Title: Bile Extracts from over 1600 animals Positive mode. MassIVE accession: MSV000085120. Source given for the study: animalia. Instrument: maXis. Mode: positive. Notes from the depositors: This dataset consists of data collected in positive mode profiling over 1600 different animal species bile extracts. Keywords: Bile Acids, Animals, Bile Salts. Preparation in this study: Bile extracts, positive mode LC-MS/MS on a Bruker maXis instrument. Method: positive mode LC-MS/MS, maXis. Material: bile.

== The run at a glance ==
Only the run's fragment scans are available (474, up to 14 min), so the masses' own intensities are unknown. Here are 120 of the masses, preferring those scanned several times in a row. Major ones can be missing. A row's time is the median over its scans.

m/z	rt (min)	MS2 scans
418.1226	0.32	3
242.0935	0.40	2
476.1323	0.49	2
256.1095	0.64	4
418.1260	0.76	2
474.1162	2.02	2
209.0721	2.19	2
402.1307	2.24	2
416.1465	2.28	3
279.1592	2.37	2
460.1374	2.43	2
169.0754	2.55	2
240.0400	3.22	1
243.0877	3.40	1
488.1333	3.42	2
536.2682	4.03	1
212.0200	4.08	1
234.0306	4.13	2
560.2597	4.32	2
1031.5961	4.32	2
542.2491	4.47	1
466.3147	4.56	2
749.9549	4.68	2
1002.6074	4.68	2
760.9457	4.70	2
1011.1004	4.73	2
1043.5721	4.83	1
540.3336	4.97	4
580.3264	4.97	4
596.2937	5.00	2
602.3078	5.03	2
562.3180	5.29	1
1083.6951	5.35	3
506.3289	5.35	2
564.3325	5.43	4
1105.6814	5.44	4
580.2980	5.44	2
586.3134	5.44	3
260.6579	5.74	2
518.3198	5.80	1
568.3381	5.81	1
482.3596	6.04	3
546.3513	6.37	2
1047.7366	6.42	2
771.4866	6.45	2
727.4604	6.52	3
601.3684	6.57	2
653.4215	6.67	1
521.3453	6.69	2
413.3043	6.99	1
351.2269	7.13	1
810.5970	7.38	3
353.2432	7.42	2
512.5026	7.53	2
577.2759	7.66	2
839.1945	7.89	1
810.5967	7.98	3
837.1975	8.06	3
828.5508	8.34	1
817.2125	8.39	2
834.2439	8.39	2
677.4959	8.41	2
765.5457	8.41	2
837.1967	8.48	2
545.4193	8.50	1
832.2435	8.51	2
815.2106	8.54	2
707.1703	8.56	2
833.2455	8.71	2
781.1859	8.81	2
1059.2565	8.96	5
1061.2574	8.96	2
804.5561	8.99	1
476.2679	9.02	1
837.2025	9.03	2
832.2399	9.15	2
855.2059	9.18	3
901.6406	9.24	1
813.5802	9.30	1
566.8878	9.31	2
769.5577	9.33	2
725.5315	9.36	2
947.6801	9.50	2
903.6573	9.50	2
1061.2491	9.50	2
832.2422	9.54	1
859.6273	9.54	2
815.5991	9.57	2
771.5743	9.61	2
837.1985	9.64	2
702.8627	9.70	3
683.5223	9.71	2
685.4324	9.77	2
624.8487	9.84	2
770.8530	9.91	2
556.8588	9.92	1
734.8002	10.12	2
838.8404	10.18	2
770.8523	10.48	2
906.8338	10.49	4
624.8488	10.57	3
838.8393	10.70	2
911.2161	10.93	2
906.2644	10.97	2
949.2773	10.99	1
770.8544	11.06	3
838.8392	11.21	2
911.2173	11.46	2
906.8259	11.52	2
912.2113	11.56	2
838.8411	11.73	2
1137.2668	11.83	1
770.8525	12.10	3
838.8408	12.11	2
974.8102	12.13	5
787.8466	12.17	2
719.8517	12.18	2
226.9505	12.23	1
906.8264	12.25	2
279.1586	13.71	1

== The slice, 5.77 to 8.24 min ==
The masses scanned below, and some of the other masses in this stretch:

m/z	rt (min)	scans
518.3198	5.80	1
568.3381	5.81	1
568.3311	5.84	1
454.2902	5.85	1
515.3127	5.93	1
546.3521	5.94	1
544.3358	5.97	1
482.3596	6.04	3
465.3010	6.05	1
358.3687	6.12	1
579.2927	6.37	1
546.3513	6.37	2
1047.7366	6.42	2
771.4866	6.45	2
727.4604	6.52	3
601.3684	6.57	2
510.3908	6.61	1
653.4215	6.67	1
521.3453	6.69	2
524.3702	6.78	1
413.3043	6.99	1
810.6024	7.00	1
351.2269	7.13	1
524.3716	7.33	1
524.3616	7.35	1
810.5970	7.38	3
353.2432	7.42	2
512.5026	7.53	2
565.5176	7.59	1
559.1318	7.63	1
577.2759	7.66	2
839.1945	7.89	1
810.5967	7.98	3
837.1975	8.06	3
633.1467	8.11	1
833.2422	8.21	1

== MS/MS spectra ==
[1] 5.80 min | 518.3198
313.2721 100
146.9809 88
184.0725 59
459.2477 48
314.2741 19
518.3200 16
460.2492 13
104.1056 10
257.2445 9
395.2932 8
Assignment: A weak lead: LPC 16:0, C24H50NO7P, [M+Na]+.
Peak assignments: 518.3200: precursor; 459.2477: C21H41NaO7P+ loss of C3H9N; 395.2932: C20H44O5P+; 313.2721: C19H37O3+; 146.9809: C2H5NaO4P+; 104.1056: C5H14NO+

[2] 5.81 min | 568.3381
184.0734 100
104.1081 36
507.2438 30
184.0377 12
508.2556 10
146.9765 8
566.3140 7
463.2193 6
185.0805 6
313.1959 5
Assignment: Likely the lipid LPC 22:6 (C30H50NO7P, [M+H]+).
Peak assignments: 185.0805: C9H13O4+; 184.0734: C5H15NO4P+; 104.1081: C5H14NO+

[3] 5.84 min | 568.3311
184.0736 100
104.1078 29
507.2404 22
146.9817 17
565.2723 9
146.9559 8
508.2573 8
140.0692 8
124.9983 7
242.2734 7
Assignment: Best ion formula, uncertain: C28H52NNaO7P+. Class: Glycerophospholipids. This scan alone may not settle the call.
Peak assignments: 146.9817: C2H5NaO4P+; 104.1078: C5H14NO+

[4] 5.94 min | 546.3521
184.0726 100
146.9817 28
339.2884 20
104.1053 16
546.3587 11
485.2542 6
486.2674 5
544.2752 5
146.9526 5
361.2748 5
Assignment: A weak lead: LPC 20:3, C28H52NO7P, [M+H]+.
Peak assignments: 546.3587: precursor; 361.2748: C23H37O3+; 339.2884: C21H39O3+; 184.0726: C5H15NO4P+; 104.1053: C5H14NO+

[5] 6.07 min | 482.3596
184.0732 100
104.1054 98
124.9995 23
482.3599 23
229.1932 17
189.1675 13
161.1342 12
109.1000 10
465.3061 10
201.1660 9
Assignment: Likely formula C24H52NO6P ([M+H]+, ion C24H53NO6P+). This scan alone may not settle the call.
Peak assignments: 482.3599: precursor; 229.1932: C17H25+; 184.0732: C5H15NO4P+; 124.9995: C2H6O4P+; 109.1000: C8H13+; 104.1054: C5H14NO+

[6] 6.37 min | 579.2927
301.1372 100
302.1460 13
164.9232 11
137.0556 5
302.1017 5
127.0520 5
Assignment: Best ion formula, uncertain: C32H44NaO8+. This scan alone may not settle the call. Much of the strong signal is not assigned to this ion.

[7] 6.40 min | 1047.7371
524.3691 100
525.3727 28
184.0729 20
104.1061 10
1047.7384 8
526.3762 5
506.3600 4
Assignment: Ion formula C52H109N2O14P2+; adduct and structure open. Much of the strong signal is not assigned to this ion.

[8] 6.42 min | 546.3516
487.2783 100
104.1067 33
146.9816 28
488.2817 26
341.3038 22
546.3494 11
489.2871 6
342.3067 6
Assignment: C26H54NO7P, seen as [M+Na]+: LPC 18:0. Belongs to lysophosphatidylcholine.
Peak assignments: 546.3494: precursor; 487.2783: C23H45NaO7P+ loss of C3H9N; 341.3038: C21H41O3+; 146.9816: C2H5NaO4P+; 104.1067: C5H14NO+

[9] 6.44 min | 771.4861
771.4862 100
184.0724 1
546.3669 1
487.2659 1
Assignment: Likely the lipid PS 34:5 (C40H68NO10P, [M+NH4]+). This scan alone may not settle the call.
Peak assignments: 771.4862: precursor; 184.0724: C5H15NO4P+

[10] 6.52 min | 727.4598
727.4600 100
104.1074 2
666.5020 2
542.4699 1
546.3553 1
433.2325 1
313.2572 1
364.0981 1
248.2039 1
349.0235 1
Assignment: Ion formula C37H68NaO12+; adduct and structure open. Another ion of the same compound would help confirm this.

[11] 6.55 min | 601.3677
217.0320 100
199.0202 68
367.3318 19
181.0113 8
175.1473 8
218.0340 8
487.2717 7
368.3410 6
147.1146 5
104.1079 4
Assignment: Likely formula C33H54O8 ([M+Na]+, ion C33H54NaO8+). Class: Steroids and steroid derivatives.
Peak assignments: 199.0202: C6H8NaO6+; 175.1473: C13H19+

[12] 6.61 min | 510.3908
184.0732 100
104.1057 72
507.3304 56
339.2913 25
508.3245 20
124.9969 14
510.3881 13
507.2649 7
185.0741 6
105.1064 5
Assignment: Likely the lipid LPC O-18:0 (C26H56NO6P, [M+H]+).
Peak assignments: 510.3881: precursor; 184.0732: C5H15NO4P+; 104.1057: C5H14NO+

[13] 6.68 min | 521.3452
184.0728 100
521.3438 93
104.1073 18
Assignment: A weak lead: LPC 18:2, C26H50NO7P, [M+H]+. The selected precursor is its M+1 isotope peak.

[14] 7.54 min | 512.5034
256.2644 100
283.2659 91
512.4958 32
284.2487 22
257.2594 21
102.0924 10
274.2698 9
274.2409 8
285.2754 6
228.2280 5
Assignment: Ion formula C32H66NO3+; adduct and structure open. This scan alone may not settle the call.

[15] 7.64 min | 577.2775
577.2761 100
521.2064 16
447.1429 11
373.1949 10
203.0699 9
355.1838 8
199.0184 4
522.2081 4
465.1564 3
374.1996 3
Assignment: Likely formula C32H42O8 ([M+Na]+, ion C32H42NaO8+). This scan alone may not settle the call.
Peak assignments: 577.2761: precursor; 447.1429: C24H24NaO7+; 203.0699: C12H11O3+

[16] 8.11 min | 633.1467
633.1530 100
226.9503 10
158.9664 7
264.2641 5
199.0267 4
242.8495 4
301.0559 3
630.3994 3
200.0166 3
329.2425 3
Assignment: Likely siloxane background ion. This scan alone may not settle the call.

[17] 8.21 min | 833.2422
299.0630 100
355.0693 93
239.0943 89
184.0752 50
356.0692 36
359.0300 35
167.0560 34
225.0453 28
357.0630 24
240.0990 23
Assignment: Likely siloxane background ion.

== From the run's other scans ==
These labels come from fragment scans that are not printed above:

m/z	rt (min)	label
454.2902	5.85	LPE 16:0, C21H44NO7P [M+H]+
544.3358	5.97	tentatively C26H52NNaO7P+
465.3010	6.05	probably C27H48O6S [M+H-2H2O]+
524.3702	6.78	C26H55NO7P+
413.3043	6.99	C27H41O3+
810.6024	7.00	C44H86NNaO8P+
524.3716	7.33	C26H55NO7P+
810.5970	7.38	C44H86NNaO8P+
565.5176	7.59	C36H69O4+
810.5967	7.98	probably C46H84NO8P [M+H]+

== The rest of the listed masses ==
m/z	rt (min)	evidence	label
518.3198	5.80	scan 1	tentatively LPC 16:0, C24H50NO7P [M+Na]+
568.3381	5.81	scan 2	likely LPC 22:6, C30H50NO7P [M+H]+
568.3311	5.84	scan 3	tentatively C28H52NNaO7P+
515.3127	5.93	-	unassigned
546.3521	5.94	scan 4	tentatively LPC 20:3, C28H52NO7P [M+H]+
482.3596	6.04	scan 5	probably C24H52NO6P [M+H]+
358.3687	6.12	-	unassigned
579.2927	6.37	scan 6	tentatively C32H44NaO8+ (the spectrum may be mixed)
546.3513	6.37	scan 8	putatively LPC 18:0, C26H54NO7P [M+Na]+
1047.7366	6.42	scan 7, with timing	probably [2M+H]+ of the molecule that gives 546.3513 (putatively LPC 18:0)
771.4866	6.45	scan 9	likely PS 34:5, C40H68NO10P [M+NH4]+
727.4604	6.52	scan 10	probably C37H68NaO12+
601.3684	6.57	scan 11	probably C33H54O8 [M+Na]+
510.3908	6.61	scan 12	likely LPC O-18:0, C26H56NO6P [M+H]+
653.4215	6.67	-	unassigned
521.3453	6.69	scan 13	perhaps an isotope peak of C26H51NO7P+
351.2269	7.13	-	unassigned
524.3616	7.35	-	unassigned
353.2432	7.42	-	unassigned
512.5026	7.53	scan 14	probably C32H66NO3+
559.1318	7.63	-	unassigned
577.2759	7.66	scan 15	probably C32H42O8 [M+Na]+
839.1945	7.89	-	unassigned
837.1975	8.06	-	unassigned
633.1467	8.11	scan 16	probably a siloxane background ion
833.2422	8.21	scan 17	probably a siloxane background ion

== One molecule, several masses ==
- At 6.37 min, 2 masses probably come from one molecule, putatively LPC 18:0 (C26H54NO7P): 546.3513 [M+Na]+ and 1047.7366 [2M+H]+.